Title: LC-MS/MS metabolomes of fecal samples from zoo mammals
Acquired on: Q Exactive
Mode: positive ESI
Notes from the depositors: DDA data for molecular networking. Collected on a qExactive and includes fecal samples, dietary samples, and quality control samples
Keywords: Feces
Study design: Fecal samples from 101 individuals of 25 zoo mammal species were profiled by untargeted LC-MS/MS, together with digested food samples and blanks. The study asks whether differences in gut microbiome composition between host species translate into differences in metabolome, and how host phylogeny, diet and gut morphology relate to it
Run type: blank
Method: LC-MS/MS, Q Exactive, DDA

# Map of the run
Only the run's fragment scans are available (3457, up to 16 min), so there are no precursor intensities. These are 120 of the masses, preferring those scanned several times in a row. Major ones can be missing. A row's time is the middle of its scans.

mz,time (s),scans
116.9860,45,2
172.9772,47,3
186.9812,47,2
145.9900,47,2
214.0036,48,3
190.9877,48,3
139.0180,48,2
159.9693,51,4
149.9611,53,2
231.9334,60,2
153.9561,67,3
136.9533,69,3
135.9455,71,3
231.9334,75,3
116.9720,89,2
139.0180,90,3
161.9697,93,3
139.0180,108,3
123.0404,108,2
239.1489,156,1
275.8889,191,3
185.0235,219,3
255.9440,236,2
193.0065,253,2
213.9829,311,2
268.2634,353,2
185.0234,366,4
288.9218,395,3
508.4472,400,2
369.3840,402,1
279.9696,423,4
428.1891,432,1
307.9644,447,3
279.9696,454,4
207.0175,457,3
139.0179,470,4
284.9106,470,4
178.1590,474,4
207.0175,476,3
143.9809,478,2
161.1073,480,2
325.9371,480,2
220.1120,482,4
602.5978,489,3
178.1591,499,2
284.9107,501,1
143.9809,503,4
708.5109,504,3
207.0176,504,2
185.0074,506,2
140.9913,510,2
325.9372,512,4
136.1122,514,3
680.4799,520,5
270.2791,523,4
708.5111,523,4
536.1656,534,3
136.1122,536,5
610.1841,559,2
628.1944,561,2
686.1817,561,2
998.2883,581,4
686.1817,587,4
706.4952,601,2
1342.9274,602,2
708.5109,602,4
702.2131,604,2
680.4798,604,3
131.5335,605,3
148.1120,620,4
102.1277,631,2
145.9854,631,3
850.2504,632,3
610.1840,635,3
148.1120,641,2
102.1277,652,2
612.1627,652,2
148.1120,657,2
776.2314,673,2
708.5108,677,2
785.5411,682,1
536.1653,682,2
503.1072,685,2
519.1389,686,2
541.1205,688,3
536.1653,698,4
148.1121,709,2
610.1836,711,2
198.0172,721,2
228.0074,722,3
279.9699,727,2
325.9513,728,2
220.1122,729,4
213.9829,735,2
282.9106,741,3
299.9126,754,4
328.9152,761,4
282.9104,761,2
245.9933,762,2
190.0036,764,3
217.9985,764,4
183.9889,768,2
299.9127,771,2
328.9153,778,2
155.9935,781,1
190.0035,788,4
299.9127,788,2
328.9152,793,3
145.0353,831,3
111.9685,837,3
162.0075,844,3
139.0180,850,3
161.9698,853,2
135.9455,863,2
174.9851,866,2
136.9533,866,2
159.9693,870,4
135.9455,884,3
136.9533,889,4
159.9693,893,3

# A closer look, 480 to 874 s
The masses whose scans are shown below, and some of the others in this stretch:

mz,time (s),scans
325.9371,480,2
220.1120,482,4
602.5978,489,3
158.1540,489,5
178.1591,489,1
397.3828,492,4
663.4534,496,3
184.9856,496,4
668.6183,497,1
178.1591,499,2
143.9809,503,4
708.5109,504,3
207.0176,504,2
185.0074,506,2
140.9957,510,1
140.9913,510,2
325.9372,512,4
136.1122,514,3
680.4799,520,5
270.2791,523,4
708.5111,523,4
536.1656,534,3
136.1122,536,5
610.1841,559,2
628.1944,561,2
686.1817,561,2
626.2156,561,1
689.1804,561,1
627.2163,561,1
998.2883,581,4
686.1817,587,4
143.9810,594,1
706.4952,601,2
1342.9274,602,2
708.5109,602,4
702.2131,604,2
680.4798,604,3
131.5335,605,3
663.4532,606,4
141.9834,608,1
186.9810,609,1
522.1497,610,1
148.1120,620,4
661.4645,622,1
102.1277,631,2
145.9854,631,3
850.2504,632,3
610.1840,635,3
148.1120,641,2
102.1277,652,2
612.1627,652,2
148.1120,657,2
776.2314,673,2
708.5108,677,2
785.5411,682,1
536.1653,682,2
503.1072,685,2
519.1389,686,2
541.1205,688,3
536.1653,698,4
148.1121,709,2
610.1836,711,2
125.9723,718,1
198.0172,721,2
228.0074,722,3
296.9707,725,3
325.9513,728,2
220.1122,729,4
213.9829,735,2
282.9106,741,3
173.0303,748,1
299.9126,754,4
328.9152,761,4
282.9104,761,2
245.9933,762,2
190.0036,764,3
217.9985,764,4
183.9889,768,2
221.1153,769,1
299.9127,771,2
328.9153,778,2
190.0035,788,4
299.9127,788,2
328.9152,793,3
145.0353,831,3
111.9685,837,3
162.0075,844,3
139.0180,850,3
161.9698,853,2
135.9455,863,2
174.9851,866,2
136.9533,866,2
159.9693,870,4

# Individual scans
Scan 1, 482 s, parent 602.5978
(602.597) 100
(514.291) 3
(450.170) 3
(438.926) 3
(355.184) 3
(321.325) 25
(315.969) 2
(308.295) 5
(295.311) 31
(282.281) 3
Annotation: Ion formula probably C39H76N3O+. (p = 0.62).
Possible structures for C39H75N3O [M+H]+ (probability): CCCCCCCCC=CCCCCCCCC(=O)NC(C)N1CCN=C1CCCCCCCCCCCCCCCC (in silico), p=0.19; not listed, p=0.81
Annotated peaks: 295.311: C19H39N2+; 308.295: C20H38NO+; 321.325: C21H41N2+; 602.597: precursor

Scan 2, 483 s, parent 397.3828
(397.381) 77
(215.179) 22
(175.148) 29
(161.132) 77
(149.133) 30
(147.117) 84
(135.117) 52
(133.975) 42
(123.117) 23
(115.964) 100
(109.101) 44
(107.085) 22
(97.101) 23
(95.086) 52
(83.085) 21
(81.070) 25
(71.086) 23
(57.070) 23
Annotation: Ion formula probably C29H49+. (p = 0.87). Class: Steroids and steroid derivatives.
Annotated peaks: 57.070: C4H9+; 71.086: C5H11+; 81.070: C6H9+; 83.085: C6H11+; 95.086: C7H11+; 97.101: C7H13+; 107.085: C8H11+; 109.101: C8H13+; 123.117: C9H15+; 135.117: C10H15+; 147.117: C11H15+; 149.133: C11H17+; 161.132: C12H17+; 175.148: C13H19+; 215.179: C16H23+; 397.381: precursor

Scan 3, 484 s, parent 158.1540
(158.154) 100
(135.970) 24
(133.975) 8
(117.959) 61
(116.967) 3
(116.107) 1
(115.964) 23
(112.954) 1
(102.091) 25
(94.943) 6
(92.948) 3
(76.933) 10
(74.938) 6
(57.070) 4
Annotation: Ion formula probably C9H20NO+.

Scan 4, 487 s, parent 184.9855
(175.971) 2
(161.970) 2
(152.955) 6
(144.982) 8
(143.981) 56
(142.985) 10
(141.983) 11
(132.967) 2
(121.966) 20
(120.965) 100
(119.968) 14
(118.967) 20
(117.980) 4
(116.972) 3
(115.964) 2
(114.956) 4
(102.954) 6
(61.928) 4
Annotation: Likely inorganic or metal-containing ion. (p = 0.80)

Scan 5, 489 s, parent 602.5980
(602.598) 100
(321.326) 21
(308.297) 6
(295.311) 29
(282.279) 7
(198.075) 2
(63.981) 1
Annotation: Ion formula probably C39H76N3O+. (p = 0.62).
Possible structures for C39H75N3O [M+H]+ (probability): CCCCCCCCC=CCCCCCCCC(=O)NC(C)N1CCN=C1CCCCCCCCCCCCCCCC (in silico), p=0.19; not listed, p=0.81
Annotated peaks: 282.279: C18H36NO+; 295.311: C19H39N2+; 321.326: C21H41N2+; 602.598: precursor

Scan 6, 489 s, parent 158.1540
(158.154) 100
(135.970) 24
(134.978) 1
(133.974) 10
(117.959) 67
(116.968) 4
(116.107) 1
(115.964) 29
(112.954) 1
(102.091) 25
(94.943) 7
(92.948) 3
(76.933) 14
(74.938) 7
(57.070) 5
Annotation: Ion formula probably C9H20NO+. Much of the strong signal is not assigned to this ion.

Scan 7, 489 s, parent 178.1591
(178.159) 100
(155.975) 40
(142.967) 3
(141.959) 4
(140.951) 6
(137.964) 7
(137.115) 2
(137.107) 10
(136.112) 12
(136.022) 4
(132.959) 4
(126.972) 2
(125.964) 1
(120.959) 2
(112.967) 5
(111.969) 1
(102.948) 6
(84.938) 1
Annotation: Neutral losses: C3H6 to 136.112.

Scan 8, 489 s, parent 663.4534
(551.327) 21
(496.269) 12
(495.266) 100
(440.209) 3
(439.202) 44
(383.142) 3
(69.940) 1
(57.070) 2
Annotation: [M+H]+ of C42H63O4P, probably Tris(2,4-di-tert-butylphenyl)phosphate, CC(C)(C)c1ccc(OP(=O)(Oc2ccc(C(C)(C)C)cc2C(C)(C)C)Oc2ccc(C(C)(C)C)cc2C(C)(C)C)c(C(C)(C)C)c1. (p = 0.81). Class: Organic phosphoric acids and derivatives.
Possible structures for C42H63O4P [M+H]+ (probability): Tris(2,4-di-tert-butylphenyl)phosphate, CC(C)(C)c1ccc(OP(=O)(Oc2ccc(C(C)(C)C)cc2C(C)(C)C)Oc2ccc(C(C)(C)C)cc2C(C)(C)C)c(C(C)(C)C)c1, p=0.81; not listed, p=0.19
Annotated peaks: 439.202: C26H32O4P+; 495.266: C30H40O4P+; 551.327: C34H48O4P+

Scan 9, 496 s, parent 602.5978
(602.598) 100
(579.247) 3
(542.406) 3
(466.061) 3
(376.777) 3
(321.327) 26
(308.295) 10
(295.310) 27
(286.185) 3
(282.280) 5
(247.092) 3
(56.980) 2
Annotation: Ion formula probably C39H76N3O+. (p = 0.62).
Possible structures for C39H75N3O [M+H]+ (probability): CCCCCCCCC=CCCCCCCCC(=O)NC(C)N1CCN=C1CCCCCCCCCCCCCCCC (in silico), p=0.19; not listed, p=0.81
Annotated peaks: 282.280: C18H36NO+; 295.310: C19H39N2+; 308.295: C20H38NO+; 321.327: C21H41N2+; 602.598: precursor

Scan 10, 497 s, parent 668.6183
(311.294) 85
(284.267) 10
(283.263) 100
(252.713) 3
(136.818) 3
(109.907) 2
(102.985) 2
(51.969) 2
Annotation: Ion formula probably C41H82NO5+.
Annotated peaks: 283.263: C18H35O2+; 311.294: C20H39O2+

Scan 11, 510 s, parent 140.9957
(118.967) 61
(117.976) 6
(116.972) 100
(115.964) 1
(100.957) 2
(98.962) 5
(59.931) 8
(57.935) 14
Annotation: Likely inorganic or metal-containing ion. (p = 0.80)

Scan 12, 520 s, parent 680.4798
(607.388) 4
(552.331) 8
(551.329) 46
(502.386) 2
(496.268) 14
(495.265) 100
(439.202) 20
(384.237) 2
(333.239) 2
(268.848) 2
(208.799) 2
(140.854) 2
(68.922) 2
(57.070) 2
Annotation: [M+NH4]+ of C42H63O4P; a weak lead is Tris(2,4-di-tert-butylphenyl)phosphate, CC(C)(C)c1ccc(OP(=O)(Oc2ccc(C(C)(C)C)cc2C(C)(C)C)Oc2ccc(C(C)(C)C)cc2C(C)(C)C)c(C(C)(C)C)c1 or something close to it. (p = 0.65).
Possible structures for C42H63O4P [M+NH4]+ (probability): Tris(2,4-di-tert-butylphenyl)phosphate, CC(C)(C)c1ccc(OP(=O)(Oc2ccc(C(C)(C)C)cc2C(C)(C)C)Oc2ccc(C(C)(C)C)cc2C(C)(C)C)c(C(C)(C)C)c1, p=0.22; tris(3,5-ditert-butylphenyl) phosphate, CC(C)(C)c1cc(OP(=O)(Oc2cc(C(C)(C)C)cc(C(C)(C)C)c2)Oc2cc(C(C)(C)C)cc(C(C)(C)C)c2)cc(C(C)(C)C)c1, p=0.05; not listed, p=0.73
Annotated peaks: 439.202: C26H32O4P+; 495.265: C30H40O4P+; 551.329: C34H48O4P+

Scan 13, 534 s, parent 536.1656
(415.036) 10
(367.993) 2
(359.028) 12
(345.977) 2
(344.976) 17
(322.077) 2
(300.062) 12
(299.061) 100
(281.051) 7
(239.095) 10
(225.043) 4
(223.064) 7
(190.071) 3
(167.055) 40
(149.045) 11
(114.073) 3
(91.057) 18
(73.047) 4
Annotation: Likely siloxane background ion. (p = 0.95)

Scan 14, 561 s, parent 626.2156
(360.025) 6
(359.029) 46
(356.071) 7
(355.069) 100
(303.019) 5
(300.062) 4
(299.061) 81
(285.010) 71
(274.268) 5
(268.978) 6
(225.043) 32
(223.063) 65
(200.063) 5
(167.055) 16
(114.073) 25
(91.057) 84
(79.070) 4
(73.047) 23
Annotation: Likely siloxane background ion. (p = 0.95)

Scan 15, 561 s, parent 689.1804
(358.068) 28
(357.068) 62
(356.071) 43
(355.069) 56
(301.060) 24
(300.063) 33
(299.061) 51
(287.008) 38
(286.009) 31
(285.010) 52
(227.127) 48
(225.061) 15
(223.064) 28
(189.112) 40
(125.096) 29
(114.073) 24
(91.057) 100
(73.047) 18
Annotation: No annotation.

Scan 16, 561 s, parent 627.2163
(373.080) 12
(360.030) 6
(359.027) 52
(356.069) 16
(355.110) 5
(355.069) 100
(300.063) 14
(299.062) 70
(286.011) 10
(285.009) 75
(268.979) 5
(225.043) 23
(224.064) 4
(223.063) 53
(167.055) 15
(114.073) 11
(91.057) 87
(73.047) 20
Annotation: Likely siloxane background ion. (p = 0.95)

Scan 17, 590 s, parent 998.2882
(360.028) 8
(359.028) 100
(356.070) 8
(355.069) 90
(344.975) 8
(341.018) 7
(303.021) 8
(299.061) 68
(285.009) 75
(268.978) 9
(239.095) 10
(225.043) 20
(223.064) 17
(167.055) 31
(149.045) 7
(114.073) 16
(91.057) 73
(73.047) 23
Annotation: Likely siloxane background ion. (p = 0.95)

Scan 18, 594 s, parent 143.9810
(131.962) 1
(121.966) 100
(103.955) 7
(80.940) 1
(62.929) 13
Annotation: Likely inorganic or metal-containing ion. (p = 0.80)

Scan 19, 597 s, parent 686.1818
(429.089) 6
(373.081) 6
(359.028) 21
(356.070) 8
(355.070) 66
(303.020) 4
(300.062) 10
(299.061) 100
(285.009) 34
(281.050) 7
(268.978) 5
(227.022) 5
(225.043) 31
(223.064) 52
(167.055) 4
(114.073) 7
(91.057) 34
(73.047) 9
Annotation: Likely siloxane background ion. (p = 0.95)

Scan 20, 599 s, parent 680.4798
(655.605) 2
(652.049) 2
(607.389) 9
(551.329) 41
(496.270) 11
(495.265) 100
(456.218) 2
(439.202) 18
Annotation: [M+NH4]+ of C42H63O4P; a weak lead is Tris(2,4-di-tert-butylphenyl)phosphate, CC(C)(C)c1ccc(OP(=O)(Oc2ccc(C(C)(C)C)cc2C(C)(C)C)Oc2ccc(C(C)(C)C)cc2C(C)(C)C)c(C(C)(C)C)c1 or something close to it. (p = 0.61).
Possible structures for C42H63O4P [M+NH4]+ (probability): Tris(2,4-di-tert-butylphenyl)phosphate, CC(C)(C)c1ccc(OP(=O)(Oc2ccc(C(C)(C)C)cc2C(C)(C)C)Oc2ccc(C(C)(C)C)cc2C(C)(C)C)c(C(C)(C)C)c1, p=0.23; tris(3,5-ditert-butylphenyl) phosphate, CC(C)(C)c1cc(OP(=O)(Oc2cc(C(C)(C)C)cc(C(C)(C)C)c2)Oc2cc(C(C)(C)C)cc(C(C)(C)C)c2)cc(C(C)(C)C)c1, p=0.03; not listed, p=0.74
Annotated peaks: 439.202: C26H32O4P+; 495.265: C30H40O4P+; 551.329: C34H48O4P+; 607.389: C38H56O4P+ loss of C4H11N

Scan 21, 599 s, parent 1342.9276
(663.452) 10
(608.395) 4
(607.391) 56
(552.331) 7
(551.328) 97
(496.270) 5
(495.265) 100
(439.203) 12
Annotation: Elutes with scan 20, and together they fit one molecule, C42H63O4P, as [M+NH4]+ there and [2M+NH4]+ here. So this ion is probably C84H130NO8P2+.

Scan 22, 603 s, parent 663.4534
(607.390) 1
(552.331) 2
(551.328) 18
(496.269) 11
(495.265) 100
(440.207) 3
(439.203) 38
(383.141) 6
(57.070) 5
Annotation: [M+H]+ of C42H63O4P, probably Tris(2,4-di-tert-butylphenyl)phosphate, CC(C)(C)c1ccc(OP(=O)(Oc2ccc(C(C)(C)C)cc2C(C)(C)C)Oc2ccc(C(C)(C)C)cc2C(C)(C)C)c(C(C)(C)C)c1. (p = 0.82). Class: Organic phosphoric acids and derivatives.
Possible structures for C42H63O4P [M+H]+ (probability): Tris(2,4-di-tert-butylphenyl)phosphate, CC(C)(C)c1ccc(OP(=O)(Oc2ccc(C(C)(C)C)cc2C(C)(C)C)Oc2ccc(C(C)(C)C)cc2C(C)(C)C)c(C(C)(C)C)c1, p=0.82; not listed, p=0.18
Annotated peaks: 57.070: C4H9+ (piece *C(C)(C)C); 383.141: C22H24O4P+; 439.203: C26H32O4P+; 495.265: C30H40O4P+; 551.328: C34H48O4P+

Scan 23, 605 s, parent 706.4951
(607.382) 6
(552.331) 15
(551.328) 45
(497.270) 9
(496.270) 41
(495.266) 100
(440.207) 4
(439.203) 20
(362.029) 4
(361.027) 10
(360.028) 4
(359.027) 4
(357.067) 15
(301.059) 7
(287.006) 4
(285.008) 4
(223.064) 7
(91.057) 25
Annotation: Formula candidates: C37H74NO7P2+, score 0.14.

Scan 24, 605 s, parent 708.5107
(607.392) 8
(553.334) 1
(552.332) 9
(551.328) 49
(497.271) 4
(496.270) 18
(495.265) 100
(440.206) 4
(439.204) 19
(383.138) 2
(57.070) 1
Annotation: Formula candidates: C46H66N3O3+, score 0.14.

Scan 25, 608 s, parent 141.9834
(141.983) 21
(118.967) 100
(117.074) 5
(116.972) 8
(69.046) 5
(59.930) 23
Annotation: Likely inorganic or metal-containing ion. (p = 0.65)

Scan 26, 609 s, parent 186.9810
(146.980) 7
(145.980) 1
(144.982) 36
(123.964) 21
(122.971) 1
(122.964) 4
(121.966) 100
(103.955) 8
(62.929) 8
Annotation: Likely inorganic or metal-containing ion. (p = 0.80)

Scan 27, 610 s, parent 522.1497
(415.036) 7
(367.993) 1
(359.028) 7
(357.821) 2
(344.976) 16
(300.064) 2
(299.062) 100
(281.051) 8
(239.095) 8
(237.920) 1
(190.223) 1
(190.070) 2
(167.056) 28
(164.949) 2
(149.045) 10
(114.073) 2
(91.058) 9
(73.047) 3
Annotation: Likely siloxane background ion. (p = 0.95)

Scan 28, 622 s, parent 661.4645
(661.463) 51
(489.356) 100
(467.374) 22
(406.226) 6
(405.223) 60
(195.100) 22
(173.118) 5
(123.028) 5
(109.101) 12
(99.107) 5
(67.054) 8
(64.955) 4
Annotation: Ion formula probably C37H66NaO8+.
Annotated peaks: 67.054: C5H7+; 109.101: C8H13+; 123.028: C3H7O5+; 173.118: C9H17O3+; 195.100: C9H16NaO3+; 405.223: C21H34NaO6+; 467.374: C28H51O5+; 661.463: precursor

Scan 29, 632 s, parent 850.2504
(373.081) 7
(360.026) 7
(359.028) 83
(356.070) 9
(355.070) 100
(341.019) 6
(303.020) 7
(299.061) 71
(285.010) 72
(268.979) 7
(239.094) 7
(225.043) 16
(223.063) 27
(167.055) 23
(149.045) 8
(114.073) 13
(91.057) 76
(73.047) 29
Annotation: Likely siloxane background ion. (p = 0.95)

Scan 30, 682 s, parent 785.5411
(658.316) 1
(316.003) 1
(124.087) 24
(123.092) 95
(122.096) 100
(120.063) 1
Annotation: No annotation.

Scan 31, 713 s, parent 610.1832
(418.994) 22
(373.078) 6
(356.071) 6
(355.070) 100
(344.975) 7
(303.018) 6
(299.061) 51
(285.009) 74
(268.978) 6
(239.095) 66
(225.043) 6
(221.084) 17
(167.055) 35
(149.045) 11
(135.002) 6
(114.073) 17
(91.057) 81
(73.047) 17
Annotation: Likely siloxane background ion. (p = 0.95)

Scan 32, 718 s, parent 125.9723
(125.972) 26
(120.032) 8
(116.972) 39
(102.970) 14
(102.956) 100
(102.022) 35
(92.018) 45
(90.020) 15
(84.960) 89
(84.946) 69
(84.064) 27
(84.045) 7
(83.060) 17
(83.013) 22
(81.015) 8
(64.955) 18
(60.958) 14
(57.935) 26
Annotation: No annotation.

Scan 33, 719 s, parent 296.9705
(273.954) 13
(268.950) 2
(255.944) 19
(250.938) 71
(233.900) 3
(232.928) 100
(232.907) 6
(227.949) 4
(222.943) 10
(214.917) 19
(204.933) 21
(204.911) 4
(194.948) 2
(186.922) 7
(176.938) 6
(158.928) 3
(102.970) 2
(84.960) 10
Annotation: Likely inorganic or metal-containing ion. (p = 0.80)

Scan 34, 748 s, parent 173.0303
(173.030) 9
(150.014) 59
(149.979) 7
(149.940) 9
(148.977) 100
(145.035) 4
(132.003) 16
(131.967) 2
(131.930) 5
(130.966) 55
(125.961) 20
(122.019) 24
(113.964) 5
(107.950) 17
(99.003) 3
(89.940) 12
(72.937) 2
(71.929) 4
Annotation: Likely inorganic or metal-containing ion. (p = 0.80)

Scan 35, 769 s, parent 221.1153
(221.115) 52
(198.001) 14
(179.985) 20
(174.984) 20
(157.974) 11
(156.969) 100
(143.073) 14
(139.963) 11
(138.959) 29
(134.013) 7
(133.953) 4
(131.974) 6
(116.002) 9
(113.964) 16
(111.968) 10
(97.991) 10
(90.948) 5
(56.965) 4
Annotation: Composition C16H14N+; not identified further. What was isolated is the M+1 isotope of that ion.

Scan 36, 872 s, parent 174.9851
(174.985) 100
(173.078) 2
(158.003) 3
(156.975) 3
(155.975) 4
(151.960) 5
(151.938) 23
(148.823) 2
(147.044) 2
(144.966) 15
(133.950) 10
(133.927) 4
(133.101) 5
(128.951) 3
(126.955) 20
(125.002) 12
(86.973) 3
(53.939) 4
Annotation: Likely inorganic or metal-containing ion. (p = 0.80)

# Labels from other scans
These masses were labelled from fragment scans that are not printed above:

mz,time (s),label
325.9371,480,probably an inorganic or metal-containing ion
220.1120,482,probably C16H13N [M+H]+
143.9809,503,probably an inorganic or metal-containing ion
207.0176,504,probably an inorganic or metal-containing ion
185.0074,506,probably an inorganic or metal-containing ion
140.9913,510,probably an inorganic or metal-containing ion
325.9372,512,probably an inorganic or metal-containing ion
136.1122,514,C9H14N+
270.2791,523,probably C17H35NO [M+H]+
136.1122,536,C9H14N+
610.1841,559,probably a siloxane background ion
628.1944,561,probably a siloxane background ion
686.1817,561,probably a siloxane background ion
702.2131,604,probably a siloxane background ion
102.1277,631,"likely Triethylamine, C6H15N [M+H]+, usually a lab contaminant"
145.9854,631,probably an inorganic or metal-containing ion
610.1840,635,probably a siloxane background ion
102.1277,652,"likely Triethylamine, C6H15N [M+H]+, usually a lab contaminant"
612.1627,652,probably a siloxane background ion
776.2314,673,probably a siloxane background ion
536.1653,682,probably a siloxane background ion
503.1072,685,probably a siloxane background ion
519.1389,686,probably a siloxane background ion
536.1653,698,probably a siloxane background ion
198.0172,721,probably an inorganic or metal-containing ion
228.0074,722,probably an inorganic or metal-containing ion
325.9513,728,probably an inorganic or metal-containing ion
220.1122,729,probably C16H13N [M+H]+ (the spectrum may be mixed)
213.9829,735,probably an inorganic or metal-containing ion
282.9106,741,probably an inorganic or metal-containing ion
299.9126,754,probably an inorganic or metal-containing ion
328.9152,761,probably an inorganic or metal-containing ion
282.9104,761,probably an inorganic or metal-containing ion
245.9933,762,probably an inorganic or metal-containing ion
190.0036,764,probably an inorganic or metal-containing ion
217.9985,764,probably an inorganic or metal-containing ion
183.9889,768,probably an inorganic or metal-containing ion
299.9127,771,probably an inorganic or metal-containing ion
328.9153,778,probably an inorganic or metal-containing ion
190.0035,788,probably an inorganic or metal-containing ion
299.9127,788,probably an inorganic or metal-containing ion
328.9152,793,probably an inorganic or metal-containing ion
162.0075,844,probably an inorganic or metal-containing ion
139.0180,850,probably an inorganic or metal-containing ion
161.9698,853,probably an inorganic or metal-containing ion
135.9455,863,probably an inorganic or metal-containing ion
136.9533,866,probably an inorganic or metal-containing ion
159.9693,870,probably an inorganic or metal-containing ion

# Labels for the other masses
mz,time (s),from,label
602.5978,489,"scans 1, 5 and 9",tentatively C39H76N3O+
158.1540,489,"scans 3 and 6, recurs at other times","tentatively C9H20NO+ (perhaps background, or a peak's tail)"
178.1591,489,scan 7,not assigned
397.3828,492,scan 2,tentatively C29H49+
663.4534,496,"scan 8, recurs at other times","likely Tris(2,4-di-tert-butylphenyl)phosphate, C42H63O4P [M+H]+, usually a lab contaminant (perhaps background, or a peak's tail)"
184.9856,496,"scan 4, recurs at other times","probably an inorganic or metal-containing ion (perhaps background, or a peak's tail)"
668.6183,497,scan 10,tentatively C41H82NO5+
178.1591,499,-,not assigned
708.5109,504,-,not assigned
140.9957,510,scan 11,probably an inorganic or metal-containing ion
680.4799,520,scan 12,"tentatively Tris(2,4-di-tert-butylphenyl)phosphate or an isomer, C42H63O4P [M+NH4]+, usually a lab contaminant"
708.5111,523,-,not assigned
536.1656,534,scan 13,probably a siloxane background ion
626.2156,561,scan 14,probably a siloxane background ion
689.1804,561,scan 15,not assigned
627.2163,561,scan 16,probably a siloxane background ion
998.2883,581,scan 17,probably a siloxane background ion
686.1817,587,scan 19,probably a siloxane background ion
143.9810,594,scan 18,probably an inorganic or metal-containing ion
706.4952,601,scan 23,not assigned
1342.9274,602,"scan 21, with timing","probably [2M+NH4]+ of the molecule that gives 680.4798 (tentatively Tris(2,4-di-tert-butylphenyl)phosphate or an isomer), usually a lab contaminant"
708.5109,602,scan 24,not assigned
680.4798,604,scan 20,"tentatively Tris(2,4-di-tert-butylphenyl)phosphate or an isomer, C42H63O4P [M+NH4]+, usually a lab contaminant"
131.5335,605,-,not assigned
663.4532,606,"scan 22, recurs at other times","likely Tris(2,4-di-tert-butylphenyl)phosphate, C42H63O4P [M+H]+, usually a lab contaminant (perhaps background, or a peak's tail)"
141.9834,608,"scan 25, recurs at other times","probably an inorganic or metal-containing ion (perhaps background, or a peak's tail)"
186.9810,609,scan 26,probably an inorganic or metal-containing ion
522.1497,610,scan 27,probably a siloxane background ion
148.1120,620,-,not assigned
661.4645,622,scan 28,tentatively C37H66NaO8+
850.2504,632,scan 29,probably a siloxane background ion
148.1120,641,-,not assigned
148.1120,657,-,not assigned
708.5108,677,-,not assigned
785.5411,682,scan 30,not assigned
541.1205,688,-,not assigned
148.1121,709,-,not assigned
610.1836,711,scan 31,probably a siloxane background ion
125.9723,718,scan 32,not assigned
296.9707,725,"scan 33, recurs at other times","probably an inorganic or metal-containing ion (perhaps background, or a peak's tail)"
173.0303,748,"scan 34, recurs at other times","probably an inorganic or metal-containing ion (perhaps background, or a peak's tail)"
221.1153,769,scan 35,perhaps an isotope peak of C16H14N+
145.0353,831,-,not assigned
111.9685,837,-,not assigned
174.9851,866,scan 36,probably an inorganic or metal-containing ion

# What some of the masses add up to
- At 604 s, 2 masses probably come from one molecule, tentatively Tris(2,4-di-tert-butylphenyl)phosphate or an isomer (C42H63O4P), usually a lab contaminant: 680.4798 [M+NH4]+ and 1342.9274 [2M+NH4]+.